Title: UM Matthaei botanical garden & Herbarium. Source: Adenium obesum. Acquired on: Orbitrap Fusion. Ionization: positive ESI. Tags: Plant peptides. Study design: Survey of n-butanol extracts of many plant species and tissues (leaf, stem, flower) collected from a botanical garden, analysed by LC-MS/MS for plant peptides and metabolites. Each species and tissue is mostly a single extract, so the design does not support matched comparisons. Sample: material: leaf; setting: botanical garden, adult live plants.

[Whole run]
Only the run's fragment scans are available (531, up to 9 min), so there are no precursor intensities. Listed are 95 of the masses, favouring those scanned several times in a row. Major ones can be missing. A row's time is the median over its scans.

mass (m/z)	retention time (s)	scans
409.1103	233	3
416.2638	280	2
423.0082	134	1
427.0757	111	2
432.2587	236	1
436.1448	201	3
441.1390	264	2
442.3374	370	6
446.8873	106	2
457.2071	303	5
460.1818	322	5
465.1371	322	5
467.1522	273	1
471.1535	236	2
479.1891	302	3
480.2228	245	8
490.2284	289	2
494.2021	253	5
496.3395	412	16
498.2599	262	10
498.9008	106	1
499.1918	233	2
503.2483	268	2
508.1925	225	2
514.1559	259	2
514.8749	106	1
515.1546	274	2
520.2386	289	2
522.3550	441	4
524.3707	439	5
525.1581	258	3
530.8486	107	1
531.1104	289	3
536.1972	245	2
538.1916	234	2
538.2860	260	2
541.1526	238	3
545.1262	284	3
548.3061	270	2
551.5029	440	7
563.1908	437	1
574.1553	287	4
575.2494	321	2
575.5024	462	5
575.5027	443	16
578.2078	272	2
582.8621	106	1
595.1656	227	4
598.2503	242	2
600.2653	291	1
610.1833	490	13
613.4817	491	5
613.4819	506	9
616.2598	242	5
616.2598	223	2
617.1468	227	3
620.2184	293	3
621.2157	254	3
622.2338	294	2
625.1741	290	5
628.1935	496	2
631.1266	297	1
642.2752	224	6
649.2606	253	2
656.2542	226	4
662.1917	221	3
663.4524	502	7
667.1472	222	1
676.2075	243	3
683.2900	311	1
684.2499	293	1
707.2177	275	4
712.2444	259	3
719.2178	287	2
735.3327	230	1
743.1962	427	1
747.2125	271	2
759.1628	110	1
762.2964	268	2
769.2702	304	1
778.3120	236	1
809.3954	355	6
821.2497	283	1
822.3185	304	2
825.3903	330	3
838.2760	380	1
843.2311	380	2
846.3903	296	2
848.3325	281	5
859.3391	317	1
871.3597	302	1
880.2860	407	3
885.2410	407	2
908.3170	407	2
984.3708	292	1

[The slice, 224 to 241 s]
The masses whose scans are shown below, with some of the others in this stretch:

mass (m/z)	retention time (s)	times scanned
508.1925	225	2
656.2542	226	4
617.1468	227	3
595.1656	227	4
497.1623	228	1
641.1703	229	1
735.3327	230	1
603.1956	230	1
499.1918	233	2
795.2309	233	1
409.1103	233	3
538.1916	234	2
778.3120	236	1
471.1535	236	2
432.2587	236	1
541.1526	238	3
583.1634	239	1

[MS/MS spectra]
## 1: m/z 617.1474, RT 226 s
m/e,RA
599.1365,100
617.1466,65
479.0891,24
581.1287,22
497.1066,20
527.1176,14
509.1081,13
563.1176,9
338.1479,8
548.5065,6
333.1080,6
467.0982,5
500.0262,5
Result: Mass differences fit H2O to 599.1365, 2 H2O to 581.1287. Peaks explained: 599.1365 C27H28NaO14+, 467.0982 C24H19O10+. Likely Vicenin 2, O=c1cc(-c2ccc(O)cc2)oc2c(C3OC(CO)C(O)C(O)C3O)c(O)c(C3OC(CO)C(O)C(O)C3O)c(O)c12 (C27H30O15, [M+Na]+). Likely class: Flavonoids.
Candidates for C27H30O15 [M+Na]+, with the chance of each:
  Vicenin 2, O=c1cc(-c2ccc(O)cc2)oc2c(C3OC(CO)C(O)C(O)C3O)c(O)c(C3OC(CO)C(O)C(O)C3O)c(O)c12: 0.82
  O=c1c(-c2ccc(O)cc2)coc2c(C3OC(CO)C(O)C(O)C3O)c(O)c(C3OC(CO)C(O)C(O)C3O)c(O)c12: 0.04
  none of these: 0.14

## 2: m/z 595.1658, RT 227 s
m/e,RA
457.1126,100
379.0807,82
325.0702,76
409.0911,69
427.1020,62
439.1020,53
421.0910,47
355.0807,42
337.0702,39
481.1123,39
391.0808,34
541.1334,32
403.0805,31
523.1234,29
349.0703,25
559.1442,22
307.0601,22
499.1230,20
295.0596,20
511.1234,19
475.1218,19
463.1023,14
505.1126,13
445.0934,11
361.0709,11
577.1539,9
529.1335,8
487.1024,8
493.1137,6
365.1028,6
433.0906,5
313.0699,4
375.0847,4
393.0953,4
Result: Appears at about the same time as scan 1, and the two masses fit one molecule, C27H30O15, as [M+Na]+ there and [M+H]+ here. Fragments: 457.1126 C23H21O10+, 427.1020 C22H19O9+, 325.0702 C18H13O6+. Vicenin 2, C27H30O15, [M+H]+, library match (level 2). SMILES OCC1OC(c2c(O)c(C3OC(CO)C(O)C(O)C3O)c3oc(-c4ccc(O)cc4)cc(=O)c3c2O)C(O)C(O)C1O

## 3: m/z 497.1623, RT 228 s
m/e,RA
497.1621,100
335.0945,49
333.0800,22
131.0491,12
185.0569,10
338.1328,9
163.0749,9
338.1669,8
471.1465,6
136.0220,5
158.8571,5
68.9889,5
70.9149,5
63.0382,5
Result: Fragment formulas: 335.0945 C11H20NaO10+, 333.0800 C11H18NaO10+, 131.0491 C9H7O+. Likely formula C21H30O12 ([M+Na]+, ion C21H30NaO12+). Likely class: Fatty Acyls.
Candidates for C21H30O12 [M+Na]+, with the chance of each:
  COc1cc(C=CCOC2OC(COC3OCC(O)(CO)C3O)C(O)C(O)C2O)ccc1O: 0.14
  none of these: 0.86

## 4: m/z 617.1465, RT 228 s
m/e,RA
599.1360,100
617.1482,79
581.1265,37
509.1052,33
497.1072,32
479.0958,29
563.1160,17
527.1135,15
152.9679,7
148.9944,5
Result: Mass differences fit H2O to 599.1360, 2 H2O to 581.1265, 3 H2O to 563.1160. Assigned ions: 599.1360 C27H28NaO14+, 509.1052 C24H22NaO11+. Likely Vicenin 2, O=c1cc(-c2ccc(O)cc2)oc2c(C3OC(CO)C(O)C(O)C3O)c(O)c(C3OC(CO)C(O)C(O)C3O)c(O)c12 (C27H30O15, [M+Na]+). Likely class: Flavonoids.
Candidates for C27H30O15 [M+Na]+, with the chance of each:
  Vicenin 2, O=c1cc(-c2ccc(O)cc2)oc2c(C3OC(CO)C(O)C(O)C3O)c(O)c(C3OC(CO)C(O)C(O)C3O)c(O)c12: 0.82
  O=c1c(-c2ccc(O)cc2)coc2c(C3OC(CO)C(O)C(O)C3O)c(O)c(C3OC(CO)C(O)C(O)C3O)c(O)c12: 0.04
  none of these: 0.14

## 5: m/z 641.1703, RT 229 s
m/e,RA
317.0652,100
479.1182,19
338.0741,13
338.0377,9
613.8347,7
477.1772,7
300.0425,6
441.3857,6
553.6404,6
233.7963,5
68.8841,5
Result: Fragments: 479.1182 C22H23O12+, 477.1772 C24H29O10+, 317.0652 C16H13O7+. Best ion formula, uncertain: C28H33O17+.

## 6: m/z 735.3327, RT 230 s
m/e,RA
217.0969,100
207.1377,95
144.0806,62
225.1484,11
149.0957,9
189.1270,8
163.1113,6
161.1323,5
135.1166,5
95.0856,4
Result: Fragments with one fitting formula: 161.1323 C12H17+, 144.0806 C10H10N+. Formula candidates: C36H51N2O14+, score 0.16. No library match.

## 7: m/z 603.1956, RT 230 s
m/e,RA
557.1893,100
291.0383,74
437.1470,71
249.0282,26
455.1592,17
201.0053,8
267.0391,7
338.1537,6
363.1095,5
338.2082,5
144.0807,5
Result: Mass differences fit CH2O2 to 557.1893. Best ion formula, uncertain: C26H35O16+. This scan alone may not settle the call.

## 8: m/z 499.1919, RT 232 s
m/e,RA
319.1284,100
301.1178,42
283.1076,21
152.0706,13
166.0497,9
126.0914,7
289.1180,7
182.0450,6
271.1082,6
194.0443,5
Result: Mass differences fit C6H12O6 to 319.1284. Peaks explained: 319.1284 C16H19N2O5+, 301.1178 C16H17N2O4+, 166.0497 C8H8NO3+, 152.0706 C8H10NO2+. Likely formula C22H30N2O11 ([M+H]+, ion C22H31N2O11+).

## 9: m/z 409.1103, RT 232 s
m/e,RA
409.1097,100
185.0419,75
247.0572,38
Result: Mass differences fit C6H10O5 to 247.0572. [M+Na]+ of C17H22O10; a weak lead is Sinapic acid O-glucoside, COc1cc(C=CC(=O)O)cc(OC)c1OC1OC(CO)C(O)C(O)C1O or something close to it.

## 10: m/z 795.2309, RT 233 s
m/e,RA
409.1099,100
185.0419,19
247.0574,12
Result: Elutes with scan 9, and together they fit one molecule, C17H22O10, as [M+Na]+ there and [2M+Na]+ here. The ion is then C34H44NaO20+.

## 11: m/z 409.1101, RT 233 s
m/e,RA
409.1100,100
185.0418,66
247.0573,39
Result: Mass differences fit C6H10O5 to 247.0573. [M+Na]+ of C17H22O10; a weak lead is Sinapoylhexoside, COc1cc(C=CC(=O)OC2OC(CO)C(O)C(O)C2O)cc(OC)c1O or something close to it.
Candidates for C17H22O10 [M+Na]+, with the chance of each:
  Sinapoylhexoside, COc1cc(C=CC(=O)OC2OC(CO)C(O)C(O)C2O)cc(OC)c1O: 0.13
  Sinapic acid O-glucoside, COc1cc(C=CC(=O)O)cc(OC)c1OC1OC(CO)C(O)C(O)C1O: 0.07
  none of these: 0.80

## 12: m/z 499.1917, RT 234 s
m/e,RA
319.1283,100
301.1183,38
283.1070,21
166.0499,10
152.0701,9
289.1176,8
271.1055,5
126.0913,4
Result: Mass differences fit C6H12O6 to 319.1283. Assigned ions: 319.1283 C16H19N2O5+, 301.1183 C16H17N2O4+, 166.0499 C8H8NO3+, 152.0701 C8H10NO2+. Likely formula C22H30N2O11 ([M+H]+, ion C22H31N2O11+).

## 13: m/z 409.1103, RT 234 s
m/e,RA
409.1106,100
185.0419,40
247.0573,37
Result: Mass differences fit C6H10O5 to 247.0573. Peaks explained: 247.0573 C11H12NaO5+, 185.0419 C6H10NaO5+. [M+Na]+ of C17H22O10; a weak lead is Sinapic acid O-glucoside, COc1cc(C=CC(=O)O)cc(OC)c1OC1OC(CO)C(O)C(O)C1O or something close to it.

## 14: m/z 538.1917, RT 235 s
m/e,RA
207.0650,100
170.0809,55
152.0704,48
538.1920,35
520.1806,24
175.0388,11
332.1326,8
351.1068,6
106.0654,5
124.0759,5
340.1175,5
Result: Peaks explained: 207.0650 C11H11O4+, 170.0809 C8H12NO3+. Likely formula C25H31NO12 ([M+H]+, ion C25H32NO12+).
Candidates for C25H31NO12 [M+H]+, with the chance of each:
  COc1cc(C=CC(=O)OCC2OC(OCc3cnc(C)c(O)c3CO)C(O)C(O)C2O)cc(OC)c1O (in silico): 0.19
  none of these: 0.81

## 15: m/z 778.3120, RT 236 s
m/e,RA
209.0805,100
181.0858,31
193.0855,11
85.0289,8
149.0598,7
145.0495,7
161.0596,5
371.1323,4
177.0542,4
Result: Fragment formulas: 209.0805 C11H13O4+, 193.0855 C11H13O3+, 181.0858 C10H13O3+. Likely formula C34H48O19 ([M+NH4]+, ion C34H52NO19+).

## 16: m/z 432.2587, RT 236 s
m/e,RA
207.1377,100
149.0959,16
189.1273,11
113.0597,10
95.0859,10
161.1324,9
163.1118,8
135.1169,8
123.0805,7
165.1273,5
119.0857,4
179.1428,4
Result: Peaks explained: 207.1377 C13H19O2+, 189.1273 C13H17O+, 149.0959 C10H13O+, 113.0597 C6H9O2+. Likely formula C21H34O8 ([M+NH4]+, ion C21H38NO8+).

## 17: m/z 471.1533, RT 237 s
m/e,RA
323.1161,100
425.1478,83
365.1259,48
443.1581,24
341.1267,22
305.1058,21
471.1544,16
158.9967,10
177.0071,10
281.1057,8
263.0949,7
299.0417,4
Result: Mass differences fit CO to 443.1581, CH2O2 to 425.1478. Formula: undetermined. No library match.

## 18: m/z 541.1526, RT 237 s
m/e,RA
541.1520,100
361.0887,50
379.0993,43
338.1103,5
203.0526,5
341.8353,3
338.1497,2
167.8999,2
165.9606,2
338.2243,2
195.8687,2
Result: Mass differences fit C6H10O5 to 379.0993, C6H12O6 to 361.0887. Assigned ions: 379.0993 C16H20NaO9+, 361.0887 C16H18NaO8+. [M+Na]+ of C22H30O14; probably Sibiricose A5, COc1cc(C=CC(=O)OC2C(O)C(CO)OC2(CO)OC2OC(CO)C(O)C(O)C2O)ccc1O or a near isomer. Likely class: Cinnamic acids and derivatives.
Candidates for C22H30O14 [M+Na]+, with the chance of each:
  Sibiricose A5, COc1cc(C=CC(=O)OC2C(O)C(CO)OC2(CO)OC2OC(CO)C(O)C(O)C2O)ccc1O: 0.07
  COc1cc(C=CC(=O)OCC2OC(CO)(OC3OC(CO)C(O)C(O)C3O)C(O)C2O)ccc1O: 0.04
  none of these: 0.89

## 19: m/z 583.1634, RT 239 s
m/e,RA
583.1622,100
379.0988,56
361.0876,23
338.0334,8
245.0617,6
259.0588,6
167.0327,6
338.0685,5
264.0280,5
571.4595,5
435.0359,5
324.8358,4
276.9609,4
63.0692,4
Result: Mass differences fit C12H20O10 to 259.0588. The ion is C24H32NaO15+. This scan alone may not settle the call.
Candidates for C24H32O15 [M+Na]+, with the chance of each:
  COc1cc(C=CC(=O)OC2C(O)C(CO)OC2(CO)OC2OC(COC(C)=O)C(O)C(O)C2O)ccc1O: 0.07
  COc1cc(C=CC(=O)OCC2OC(CO)(OC3OC(COC(C)=O)C(O)C(O)C3O)C(O)C2O)ccc1O: 0.05
  COc1cc(C=CC(=O)OC2C(O)C(CO)OC2(COC(C)=O)OC2OC(CO)C(O)C(O)C2O)ccc1O: 0.04
  none of these: 0.84

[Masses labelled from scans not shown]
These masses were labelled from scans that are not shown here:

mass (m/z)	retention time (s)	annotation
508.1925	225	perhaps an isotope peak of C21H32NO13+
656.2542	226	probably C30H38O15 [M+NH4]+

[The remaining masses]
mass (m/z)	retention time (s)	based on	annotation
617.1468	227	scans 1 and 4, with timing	probably [M+Na]+ of the molecule that gives 595.1656 (putatively Vicenin 2)
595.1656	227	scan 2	putatively Vicenin 2, C27H30O15 [M+H]+
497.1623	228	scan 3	probably C21H30O12 [M+Na]+
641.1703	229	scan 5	tentatively C28H33O17+
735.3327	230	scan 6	unknown
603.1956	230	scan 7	tentatively C26H35O16+
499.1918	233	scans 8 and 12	probably C22H30N2O11 [M+H]+
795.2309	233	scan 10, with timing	probably [2M+Na]+ of the molecule that gives 409.1103 (tentatively Sinapic acid O-glucoside or an isomer)
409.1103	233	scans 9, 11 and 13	tentatively Sinapic acid O-glucoside or an isomer, C17H22O10 [M+Na]+
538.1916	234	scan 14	probably C25H31NO12 [M+H]+
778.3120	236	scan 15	probably C34H48O19 [M+NH4]+
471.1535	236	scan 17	unknown
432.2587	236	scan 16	probably C21H34O8 [M+NH4]+
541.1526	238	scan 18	likely Sibiricose A5 or an isomer, C22H30O14 [M+Na]+
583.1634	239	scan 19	probably C24H32NaO15+

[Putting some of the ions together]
- At 227 s, 2 masses probably come from one molecule, putatively Vicenin 2 (C27H30O15): 595.1656 [M+H]+ and 617.1468 [M+Na]+.
- At 233 s, 2 masses probably come from one molecule, tentatively Sinapic acid O-glucoside or an isomer (C17H22O10): 409.1103 [M+Na]+ and 795.2309 [2M+Na]+.